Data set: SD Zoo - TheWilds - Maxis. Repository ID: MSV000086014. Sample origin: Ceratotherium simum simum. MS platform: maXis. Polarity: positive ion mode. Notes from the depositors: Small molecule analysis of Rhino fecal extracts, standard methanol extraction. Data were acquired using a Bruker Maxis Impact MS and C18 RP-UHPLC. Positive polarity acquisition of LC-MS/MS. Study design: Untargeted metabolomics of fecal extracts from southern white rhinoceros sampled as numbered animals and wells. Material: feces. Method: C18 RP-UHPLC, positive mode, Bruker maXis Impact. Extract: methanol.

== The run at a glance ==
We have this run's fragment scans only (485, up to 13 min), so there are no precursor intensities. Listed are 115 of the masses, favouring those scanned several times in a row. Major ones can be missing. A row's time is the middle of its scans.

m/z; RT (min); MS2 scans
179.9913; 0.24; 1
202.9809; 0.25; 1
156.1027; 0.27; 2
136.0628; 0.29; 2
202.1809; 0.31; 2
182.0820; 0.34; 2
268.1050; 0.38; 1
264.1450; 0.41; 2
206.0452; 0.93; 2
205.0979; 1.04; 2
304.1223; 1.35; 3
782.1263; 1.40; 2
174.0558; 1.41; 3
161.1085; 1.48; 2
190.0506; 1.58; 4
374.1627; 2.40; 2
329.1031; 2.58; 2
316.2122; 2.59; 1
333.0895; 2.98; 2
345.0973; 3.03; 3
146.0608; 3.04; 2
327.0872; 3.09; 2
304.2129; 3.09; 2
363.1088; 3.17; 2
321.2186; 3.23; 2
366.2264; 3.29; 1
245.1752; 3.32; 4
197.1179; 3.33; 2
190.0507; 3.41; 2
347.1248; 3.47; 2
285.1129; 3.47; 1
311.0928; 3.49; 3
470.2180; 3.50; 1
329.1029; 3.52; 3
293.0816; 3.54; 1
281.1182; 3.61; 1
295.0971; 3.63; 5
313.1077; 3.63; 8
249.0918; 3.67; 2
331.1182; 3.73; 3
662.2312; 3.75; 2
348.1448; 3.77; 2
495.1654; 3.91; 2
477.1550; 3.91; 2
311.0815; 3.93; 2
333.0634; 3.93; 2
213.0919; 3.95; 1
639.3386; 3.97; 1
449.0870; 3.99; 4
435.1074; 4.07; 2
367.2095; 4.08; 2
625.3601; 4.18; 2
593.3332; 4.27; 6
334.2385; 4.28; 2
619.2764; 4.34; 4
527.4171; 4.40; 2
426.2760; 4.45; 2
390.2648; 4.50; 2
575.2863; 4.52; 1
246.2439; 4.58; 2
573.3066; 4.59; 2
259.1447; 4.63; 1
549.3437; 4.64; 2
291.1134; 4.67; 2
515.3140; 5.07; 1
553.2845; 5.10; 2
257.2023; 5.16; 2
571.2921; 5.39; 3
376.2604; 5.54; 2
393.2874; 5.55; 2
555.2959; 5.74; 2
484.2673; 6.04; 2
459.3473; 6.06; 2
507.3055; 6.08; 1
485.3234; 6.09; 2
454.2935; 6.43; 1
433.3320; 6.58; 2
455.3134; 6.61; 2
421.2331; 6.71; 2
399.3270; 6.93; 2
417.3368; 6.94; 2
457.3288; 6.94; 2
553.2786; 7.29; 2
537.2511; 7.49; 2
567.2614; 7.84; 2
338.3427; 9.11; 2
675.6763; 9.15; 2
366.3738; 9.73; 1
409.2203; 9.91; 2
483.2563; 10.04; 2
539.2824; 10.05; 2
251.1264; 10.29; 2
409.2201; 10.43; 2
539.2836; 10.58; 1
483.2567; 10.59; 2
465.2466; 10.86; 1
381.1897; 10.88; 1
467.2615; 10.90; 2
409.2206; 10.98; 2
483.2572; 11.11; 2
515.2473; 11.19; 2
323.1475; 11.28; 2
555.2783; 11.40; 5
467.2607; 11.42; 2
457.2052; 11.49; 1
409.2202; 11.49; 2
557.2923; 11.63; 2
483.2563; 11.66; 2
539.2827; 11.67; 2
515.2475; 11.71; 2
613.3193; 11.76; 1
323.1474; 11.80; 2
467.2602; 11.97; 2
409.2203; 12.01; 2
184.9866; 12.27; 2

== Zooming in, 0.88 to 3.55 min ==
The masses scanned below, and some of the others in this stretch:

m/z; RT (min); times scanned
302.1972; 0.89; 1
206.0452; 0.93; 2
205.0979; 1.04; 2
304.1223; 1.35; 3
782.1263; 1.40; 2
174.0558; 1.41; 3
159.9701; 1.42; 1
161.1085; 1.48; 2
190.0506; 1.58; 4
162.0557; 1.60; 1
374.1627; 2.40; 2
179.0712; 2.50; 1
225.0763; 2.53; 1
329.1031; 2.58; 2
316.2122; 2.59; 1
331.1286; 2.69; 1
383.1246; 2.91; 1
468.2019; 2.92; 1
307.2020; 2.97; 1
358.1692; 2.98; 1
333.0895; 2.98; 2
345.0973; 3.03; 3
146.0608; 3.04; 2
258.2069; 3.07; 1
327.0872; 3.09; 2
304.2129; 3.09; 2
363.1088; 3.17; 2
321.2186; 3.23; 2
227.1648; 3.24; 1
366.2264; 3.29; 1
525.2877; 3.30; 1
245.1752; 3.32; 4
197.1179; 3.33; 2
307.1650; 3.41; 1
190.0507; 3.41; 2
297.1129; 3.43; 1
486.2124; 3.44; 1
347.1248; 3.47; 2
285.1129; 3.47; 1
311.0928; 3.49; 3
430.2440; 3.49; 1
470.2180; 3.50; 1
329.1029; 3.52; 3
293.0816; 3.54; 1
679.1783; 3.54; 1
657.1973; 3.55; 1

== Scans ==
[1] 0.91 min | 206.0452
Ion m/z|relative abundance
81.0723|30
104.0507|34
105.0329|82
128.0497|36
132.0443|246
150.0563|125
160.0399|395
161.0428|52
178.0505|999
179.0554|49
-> Level 2: xanthurenic acid | C10H7NO4 | [M+H]+ | Oc1cccc2c(O)cc(C(=O)O)nc12.
Peak assignments:
  178.0505 C9H8NO3+
  160.0399 C9H6NO2+
  132.0443 C8H6NO+
  104.0507 C7H6N+

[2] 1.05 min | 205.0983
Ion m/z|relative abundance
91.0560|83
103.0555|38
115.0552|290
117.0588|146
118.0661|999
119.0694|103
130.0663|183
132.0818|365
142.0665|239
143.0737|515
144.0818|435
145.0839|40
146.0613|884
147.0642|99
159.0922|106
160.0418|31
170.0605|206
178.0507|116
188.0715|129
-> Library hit: Tryptophan; C11H12N2O2; [M+H]+; NC(Cc1c[nH]c2ccccc12)C(=O)O.
Peak assignments:
  188.0715 C11H10NO2+
  170.0605 C11H8NO+
  159.0922 C10H11N2+ tryptophan immonium
  146.0613 C9H8NO+
  144.0818 C10H10N+
  142.0665 C10H8N+
  132.0818 C9H10N+ (piece *Cc1c[nH]c2ccccc12)
  130.0663 C9H8N+ indolylmethyl (quinolinium)
  118.0661 C8H8N+ (piece *c1c[nH]c2ccccc12)
  115.0552 C9H7+
  91.0560 C7H7+

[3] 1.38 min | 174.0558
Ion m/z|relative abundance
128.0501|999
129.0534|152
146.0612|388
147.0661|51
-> The ion is C10H8NO2+. Confidence 1.00. Likely class: Indoles and derivatives.
Peak assignments:
  146.0612 C9H8NO+
  128.0501 C9H6N+

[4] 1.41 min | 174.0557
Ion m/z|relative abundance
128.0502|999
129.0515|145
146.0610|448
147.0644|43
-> The ion is C10H8NO2+. Confidence 1.00. Likely class: Indoles and derivatives.
Peak assignments:
  146.0610 C9H8NO+
  128.0502 C9H6N+

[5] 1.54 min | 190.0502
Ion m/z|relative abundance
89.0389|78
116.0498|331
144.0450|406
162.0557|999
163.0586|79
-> Neutral formula C10H7NO3 ([M+H]+); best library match Kynurenic acid, SMILES C(=O)(O)c1cc(O)c2ccccc2n1. Alternative with the same formula: 1-oxo-1,2-dihydroisoquinoline-3-carboxylic acid (O=C(O)c1cc2ccccc2c(=O)[nH]1). (Organoheterocyclic compounds > Quinolines and derivatives).
Peak assignments:
  162.0557 C9H8NO2+
  144.0450 C9H6NO+
  116.0498 C8H6N+
  89.0389 C7H5+

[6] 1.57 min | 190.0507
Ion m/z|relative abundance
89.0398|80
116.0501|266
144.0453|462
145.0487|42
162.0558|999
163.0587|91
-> [M+H]+, C10H7NO3, O=C(O)c1cc(O)c2ccccc2n1, Kynurenic acid [level 2] The spectrum does not separate it from 1-oxo-1,2-dihydroisoquinoline-3-carboxylic acid (O=C(O)c1cc2ccccc2c(=O)[nH]1).
Peak assignments:
  162.0558 C9H8NO2+
  144.0453 C9H6NO+
  116.0501 C8H6N+
  89.0398 C7H5+

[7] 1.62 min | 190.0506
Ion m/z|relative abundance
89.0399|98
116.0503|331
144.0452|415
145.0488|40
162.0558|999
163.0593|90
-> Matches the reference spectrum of Kynurenic acid. Formula C10H7NO3, ion [M+H]+, structure c12ccccc1c(O)cc(C(=O)O)n2. Alternative with the same formula: 1-oxo-1,2-dihydroisoquinoline-3-carboxylic acid (O=C(O)c1cc2ccccc2c(=O)[nH]1). Class: Organoheterocyclic compounds / Quinolines and derivatives.
Peak assignments:
  162.0558 C9H8NO2+
  144.0452 C9H6NO+
  116.0503 C8H6N+
  89.0399 C7H5+

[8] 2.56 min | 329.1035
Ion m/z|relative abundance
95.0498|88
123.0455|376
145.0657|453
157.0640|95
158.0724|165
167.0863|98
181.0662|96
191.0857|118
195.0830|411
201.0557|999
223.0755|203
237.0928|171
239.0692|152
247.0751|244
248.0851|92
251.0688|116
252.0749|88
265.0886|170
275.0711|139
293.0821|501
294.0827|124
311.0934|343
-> C18H17O6+; most likely C18H16O6 as [M+H]+. No structure assigned. Confidence 0.93.
Peak assignments:
  311.0934 C18H15O5+
  293.0821 C18H13O4+
  275.0711 C18H11O3+
  265.0886 C17H13O3+
  247.0751 C17H11O2+
  239.0692 C15H11O3+
  237.0928 C16H13O2+
  223.0755 C15H11O2+
  201.0557 C12H9O3+
  195.0830 C14H11O+
  191.0857 C15H11+
  181.0662 C13H9O+
  167.0863 C13H11+
  145.0657 C10H9O+
  95.0498 C6H7O+

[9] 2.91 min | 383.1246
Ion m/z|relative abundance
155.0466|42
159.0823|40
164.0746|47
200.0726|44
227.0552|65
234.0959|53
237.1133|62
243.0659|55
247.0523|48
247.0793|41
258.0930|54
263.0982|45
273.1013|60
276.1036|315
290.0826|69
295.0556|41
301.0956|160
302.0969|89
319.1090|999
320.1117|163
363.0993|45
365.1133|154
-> Mass differences fit H2O to 365.1133, CH2O2 + H2O to 319.1090. Tentative formulas, best first: C20H19N2O6+, score 0.74. Top candidate: [M+H]+ of C20H18N2O6. Assuming C20H19N2O6+: peaks explained: 365.1133 C20H17N2O5+, 319.1090 C19H15N2O3+, 290.0826 C18H12NO3+, 276.1036 C18H14NO2+, 258.0930 C18H12NO+, 247.0793 C17H11O2+, 243.0659 C14H11O4+, 227.0552 C10H11O6+, 200.0726 C12H10NO2+, 155.0466 C6H7N2O3+. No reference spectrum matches.

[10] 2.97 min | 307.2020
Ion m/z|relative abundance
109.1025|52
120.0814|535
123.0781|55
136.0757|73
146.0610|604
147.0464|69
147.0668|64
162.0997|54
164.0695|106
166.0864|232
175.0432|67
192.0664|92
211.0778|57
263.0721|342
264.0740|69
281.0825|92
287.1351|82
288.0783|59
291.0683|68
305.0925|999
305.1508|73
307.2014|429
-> By mass alone: 109.1025 C8H13+. No formula scored well. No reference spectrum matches.

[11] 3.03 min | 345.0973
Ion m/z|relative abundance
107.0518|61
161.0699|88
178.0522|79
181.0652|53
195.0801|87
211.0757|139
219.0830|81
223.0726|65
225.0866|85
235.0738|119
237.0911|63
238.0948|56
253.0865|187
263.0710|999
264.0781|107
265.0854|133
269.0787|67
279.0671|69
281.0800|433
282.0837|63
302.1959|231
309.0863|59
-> C18H17O7+; most likely C18H16O7 as [M+H]+. No structure assigned. Confidence 0.94.
Peak assignments:
  281.0800 C17H13O4+
  279.0671 C17H11O4+
  265.0854 C17H13O3+
  263.0710 C17H11O3+
  253.0865 C16H13O3+
  237.0911 C16H13O2+
  219.0830 C16H11O+
  211.0757 C14H11O2+
  195.0801 C14H11O+
  181.0652 C13H9O+

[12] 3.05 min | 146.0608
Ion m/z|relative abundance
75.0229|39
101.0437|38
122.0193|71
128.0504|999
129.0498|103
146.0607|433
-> The ion is C9H8NO+. Confidence 1.00.
Peak assignments:
  146.0607 C9H8NO+ precursor
  128.0504 C9H6N+

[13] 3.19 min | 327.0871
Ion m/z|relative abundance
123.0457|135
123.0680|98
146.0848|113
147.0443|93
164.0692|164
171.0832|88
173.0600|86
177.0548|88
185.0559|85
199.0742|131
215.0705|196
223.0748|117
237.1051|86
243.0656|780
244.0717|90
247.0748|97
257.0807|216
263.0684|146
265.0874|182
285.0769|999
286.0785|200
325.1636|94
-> The ion is C18H15O6+. Confidence 0.99.
Peak assignments:
  285.0769 C16H13O5+
  265.0874 C17H13O3+
  257.0807 C15H13O4+
  247.0748 C17H11O2+
  243.0656 C14H11O4+
  223.0748 C15H11O2+
  215.0705 C13H11O3+
  177.0548 C10H9O3+
  173.0600 C11H9O2+
  171.0832 C12H11O+
  147.0443 C9H7O2+

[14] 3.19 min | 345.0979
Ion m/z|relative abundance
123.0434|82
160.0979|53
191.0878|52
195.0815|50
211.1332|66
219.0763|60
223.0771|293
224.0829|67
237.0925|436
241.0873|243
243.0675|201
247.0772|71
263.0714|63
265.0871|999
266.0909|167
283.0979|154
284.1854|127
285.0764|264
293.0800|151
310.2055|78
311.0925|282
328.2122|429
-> The ion is C18H17O7+. This ion alone may not settle the call. Confidence 0.91.
Peak assignments:
  285.0764 C16H13O5+
  283.0979 C17H15O4+
  265.0871 C17H13O3+
  263.0714 C17H11O3+
  247.0772 C17H11O2+
  243.0675 C14H11O4+
  241.0873 C15H13O3+
  237.0925 C16H13O2+
  223.0771 C15H11O2+
  195.0815 C14H11O+
  191.0878 C15H11+

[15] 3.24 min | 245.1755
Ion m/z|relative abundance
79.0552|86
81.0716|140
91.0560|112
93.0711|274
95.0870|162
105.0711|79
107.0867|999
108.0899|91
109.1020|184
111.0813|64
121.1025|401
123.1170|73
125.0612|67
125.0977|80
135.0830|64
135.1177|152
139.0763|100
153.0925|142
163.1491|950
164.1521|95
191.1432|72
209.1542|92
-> C13H25O4+; most likely C13H24O4 as [M+H]+. No structure assigned. Confidence 0.95. Likely class: Prenol lipids.
Peak assignments:
  209.1542 C13H21O2+
  191.1432 C13H19O+
  163.1491 C12H19+
  135.1177 C10H15+
  125.0977 C8H13O+
  125.0612 C7H9O2+
  123.1170 C9H15+
  121.1025 C9H13+
  111.0813 C7H11O+
  109.1020 C8H13+
  107.0867 C8H11+
  105.0711 C8H9+
  95.0870 C7H11+
  93.0711 C7H9+
  91.0560 C7H7+
  81.0716 C6H9+
  79.0552 C6H7+

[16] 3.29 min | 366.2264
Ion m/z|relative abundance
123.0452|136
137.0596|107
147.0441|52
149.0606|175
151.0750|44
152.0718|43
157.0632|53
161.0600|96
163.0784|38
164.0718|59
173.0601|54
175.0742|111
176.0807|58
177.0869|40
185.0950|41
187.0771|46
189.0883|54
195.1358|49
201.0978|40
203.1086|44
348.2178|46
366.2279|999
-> C20H32NO5+; most likely C20H31NO5 as [M+H]+. No structure assigned. Confidence 0.78.
Peak assignments:
  366.2279 C20H32NO5+ precursor
  348.2178 C20H30NO4+
  203.1086 C13H15O2+
  187.0771 C12H11O2+
  173.0601 C11H9O2+
  164.0718 C9H10NO2+
  163.0784 C10H11O2+
  161.0600 C10H9O2+
  152.0718 C8H10NO2+
  151.0750 C9H11O2+
  149.0606 C9H9O2+
  147.0441 C9H7O2+
  137.0596 C8H9O2+

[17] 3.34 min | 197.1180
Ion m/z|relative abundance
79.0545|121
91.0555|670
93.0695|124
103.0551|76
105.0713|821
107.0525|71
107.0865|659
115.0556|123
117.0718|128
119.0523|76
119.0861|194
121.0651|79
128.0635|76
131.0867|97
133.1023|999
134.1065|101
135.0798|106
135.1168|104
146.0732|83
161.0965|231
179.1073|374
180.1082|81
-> C11H16O3, seen as [M+H]+. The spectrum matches Loliolide, CC1(C)CC(O)CC2(C)OC(=O)C=C12 (MSI level 2). (Organoheterocyclic compounds > Benzofurans).
Peak assignments:
  179.1073 C11H15O2+
  161.0965 C11H13O+
  135.1168 C10H15+
  135.0798 C9H11O+
  133.1023 C10H13+
  131.0867 C10H11+
  121.0651 C8H9O+
  119.0861 C9H11+
  117.0718 C9H9+
  115.0556 C9H7+
  107.0865 C8H11+
  105.0713 C8H9+
  103.0551 C8H7+
  93.0695 C7H9+
  91.0555 C7H7+
  79.0545 C6H7+

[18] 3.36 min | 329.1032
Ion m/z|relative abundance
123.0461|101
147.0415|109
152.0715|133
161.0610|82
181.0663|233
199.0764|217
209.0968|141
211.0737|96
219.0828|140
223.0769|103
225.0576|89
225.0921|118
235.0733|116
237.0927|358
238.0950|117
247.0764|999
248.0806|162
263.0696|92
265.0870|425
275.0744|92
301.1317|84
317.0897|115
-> C18H17O6+; most likely C18H16O6 as [M+H]+. No structure assigned. Confidence 0.92.
Peak assignments:
  275.0744 C18H11O3+
  265.0870 C17H13O3+
  263.0696 C17H11O3+
  247.0764 C17H11O2+
  237.0927 C16H13O2+
  225.0921 C15H13O2+
  225.0576 C14H9O3+
  223.0769 C15H11O2+
  219.0828 C16H11O+
  209.0968 C15H13O+
  199.0764 C13H11O2+
  181.0663 C13H9O+
  161.0610 C10H9O2+

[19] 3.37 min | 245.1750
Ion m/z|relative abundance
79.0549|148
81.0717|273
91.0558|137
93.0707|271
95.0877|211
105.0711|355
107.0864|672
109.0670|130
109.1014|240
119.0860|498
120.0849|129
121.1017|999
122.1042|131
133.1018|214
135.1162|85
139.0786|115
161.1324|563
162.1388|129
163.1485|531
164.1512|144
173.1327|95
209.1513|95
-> C13H25O4+; most likely C13H24O4 as [M+H]+. No structure assigned. Confidence 0.92.
Peak assignments:
  173.1327 C13H17+
  163.1485 C12H19+
  161.1324 C12H17+
  135.1162 C10H15+
  133.1018 C10H13+
  121.1017 C9H13+
  119.0860 C9H11+
  109.1014 C8H13+
  109.0670 C7H9O+
  107.0864 C8H11+
  105.0711 C8H9+
  95.0877 C7H11+
  93.0707 C7H9+
  91.0558 C7H7+
  81.0717 C6H9+
  79.0549 C6H7+

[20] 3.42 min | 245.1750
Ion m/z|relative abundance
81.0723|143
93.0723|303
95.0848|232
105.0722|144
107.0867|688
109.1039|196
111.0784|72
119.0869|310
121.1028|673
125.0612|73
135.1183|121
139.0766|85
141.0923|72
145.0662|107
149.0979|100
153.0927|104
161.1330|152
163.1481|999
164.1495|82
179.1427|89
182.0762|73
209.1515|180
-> C13H25O4+; most likely C13H24O4 as [M+H]+. No structure assigned. Confidence 0.93.
Peak assignments:
  179.1427 C12H19O+
  163.1481 C12H19+
  161.1330 C12H17+
  149.0979 C10H13O+
  141.0923 C8H13O2+
  135.1183 C10H15+
  125.0612 C7H9O2+
  121.1028 C9H13+
  119.0869 C9H11+
  107.0867 C8H11+
  105.0722 C8H9+
  95.0848 C7H11+
  93.0723 C7H9+
  81.0723 C6H9+

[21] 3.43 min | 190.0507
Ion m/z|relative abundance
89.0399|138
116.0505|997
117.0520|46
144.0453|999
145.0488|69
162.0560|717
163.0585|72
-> [M+H]+ of Kynurenic acid (C10H7NO3); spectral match. O=C(O)c1cc(O)c2ccccc2n1. Belongs to Organoheterocyclic compounds > Quinolines and derivatives.
Peak assignments:
  162.0560 C9H8NO2+
  144.0453 C9H6NO+
  116.0505 C8H6N+
  89.0399 C7H5+

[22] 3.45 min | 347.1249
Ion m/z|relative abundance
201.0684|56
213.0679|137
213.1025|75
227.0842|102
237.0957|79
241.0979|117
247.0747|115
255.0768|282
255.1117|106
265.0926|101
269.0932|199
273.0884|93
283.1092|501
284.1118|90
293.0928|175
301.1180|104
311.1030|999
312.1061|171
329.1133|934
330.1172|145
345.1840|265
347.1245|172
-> C17H19N2O6+; most likely C17H18N2O6 as [M+H]+. No structure assigned. Confidence 0.94.
Peak assignments:
  347.1245 C17H19N2O6+ precursor
  329.1133 C17H17N2O5+
  311.1030 C17H15N2O4+
  301.1180 C16H17N2O4+
  293.0928 C17H13N2O3+
  283.1092 C16H15N2O3+
  273.0884 C14H13N2O4+
  269.0932 C15H13N2O3+
  255.0768 C14H11N2O3+
  247.0747 C12H11N2O4+
  241.0979 C14H13N2O2+
  227.0842 C13H11N2O2+
  213.1025 C13H13N2O+
  213.0679 C12H9N2O2+
  201.0684 C11H9N2O2+

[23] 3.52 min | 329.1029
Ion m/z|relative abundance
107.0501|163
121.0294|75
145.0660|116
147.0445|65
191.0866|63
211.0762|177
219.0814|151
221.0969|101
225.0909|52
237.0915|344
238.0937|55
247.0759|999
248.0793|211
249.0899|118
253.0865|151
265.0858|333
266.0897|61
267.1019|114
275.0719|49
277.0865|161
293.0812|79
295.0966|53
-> C18H17O6+; most likely C18H16O6 as [M+H]+. No structure assigned. Confidence 0.90.
Peak assignments:
  293.0812 C18H13O4+
  275.0719 C18H11O3+
  267.1019 C17H15O3+
  265.0858 C17H13O3+
  253.0865 C16H13O3+
  249.0899 C17H13O2+
  247.0759 C17H11O2+
  237.0915 C16H13O2+
  225.0909 C15H13O2+
  221.0969 C16H13O+
  219.0814 C16H11O+
  211.0762 C14H11O2+
  191.0866 C15H11+
  147.0445 C9H7O2+
  145.0660 C10H9O+
  121.0294 C7H5O2+
  107.0501 C7H7O+

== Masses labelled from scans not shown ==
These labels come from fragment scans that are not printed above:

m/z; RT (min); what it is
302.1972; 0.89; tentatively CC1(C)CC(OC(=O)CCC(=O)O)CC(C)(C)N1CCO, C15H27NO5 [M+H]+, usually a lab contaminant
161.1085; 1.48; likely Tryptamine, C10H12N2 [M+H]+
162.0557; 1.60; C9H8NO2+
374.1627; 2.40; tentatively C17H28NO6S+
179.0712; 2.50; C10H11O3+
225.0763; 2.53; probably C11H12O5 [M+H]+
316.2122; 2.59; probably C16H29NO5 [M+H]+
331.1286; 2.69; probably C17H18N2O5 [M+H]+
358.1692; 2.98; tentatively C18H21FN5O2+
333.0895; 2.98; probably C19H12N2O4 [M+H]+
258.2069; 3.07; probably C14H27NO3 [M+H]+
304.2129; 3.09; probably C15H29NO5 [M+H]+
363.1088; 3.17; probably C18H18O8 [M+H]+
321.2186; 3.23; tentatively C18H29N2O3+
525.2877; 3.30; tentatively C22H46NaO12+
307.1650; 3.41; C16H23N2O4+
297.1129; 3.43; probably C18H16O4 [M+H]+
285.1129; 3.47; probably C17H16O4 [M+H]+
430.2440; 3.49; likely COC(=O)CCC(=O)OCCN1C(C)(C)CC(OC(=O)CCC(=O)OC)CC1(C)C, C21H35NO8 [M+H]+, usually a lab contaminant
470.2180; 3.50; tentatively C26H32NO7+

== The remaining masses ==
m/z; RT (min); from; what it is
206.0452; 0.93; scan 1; putatively xanthurenic acid, C10H7NO4 [M+H]+
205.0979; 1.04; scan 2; putatively Tryptophan, C11H12N2O2 [M+H]+
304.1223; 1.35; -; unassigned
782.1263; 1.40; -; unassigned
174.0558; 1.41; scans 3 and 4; C10H8NO2+
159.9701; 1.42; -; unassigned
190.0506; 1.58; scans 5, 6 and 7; putatively Kynurenic acid or an isomer, C10H7NO3 [M+H]+
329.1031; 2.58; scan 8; probably C18H16O6 [M+H]+
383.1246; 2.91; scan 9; unassigned
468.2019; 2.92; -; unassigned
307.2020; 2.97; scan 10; unassigned
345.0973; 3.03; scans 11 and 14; probably C18H16O7 [M+H]+
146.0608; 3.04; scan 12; C9H8NO+
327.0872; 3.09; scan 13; C18H15O6+
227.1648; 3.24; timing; probably [M+H-H2O]+ of the molecule that gives 245.1752 (C13H24O4)
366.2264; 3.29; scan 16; probably C20H31NO5 [M+H]+
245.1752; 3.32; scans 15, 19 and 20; probably C13H24O4 [M+H]+
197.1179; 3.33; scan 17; putatively Loliolide, C11H16O3 [M+H]+
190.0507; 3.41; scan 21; putatively Kynurenic acid, C10H7NO3 [M+H]+
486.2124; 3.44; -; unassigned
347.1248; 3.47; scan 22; probably C17H18N2O6 [M+H]+
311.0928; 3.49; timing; probably [M+H-H2O]+ of the molecule that gives 329.1029 (C18H16O6)
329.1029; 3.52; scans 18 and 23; probably C18H16O6 [M+H]+
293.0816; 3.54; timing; probably [M+H-2H2O]+ of the molecule that gives 329.1029 (C18H16O6)
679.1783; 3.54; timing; probably [2M+Na]+ of the molecule that gives 329.1029 (C18H16O6)
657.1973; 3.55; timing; probably [2M+H]+ of the molecule that gives 329.1029 (C18H16O6)

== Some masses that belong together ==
- At 3.32 min, 2 masses probably come from one molecule, C13H24O4: 245.1752 [M+H]+ and 227.1648 [M+H-H2O]+.
- At 3.52 min, 5 masses probably come from one molecule, C18H16O6: 329.1029 [M+H]+, 311.0928 [M+H-H2O]+, 293.0816 [M+H-2H2O]+, 657.1973 [2M+H]+ and 679.1783 [2M+Na]+.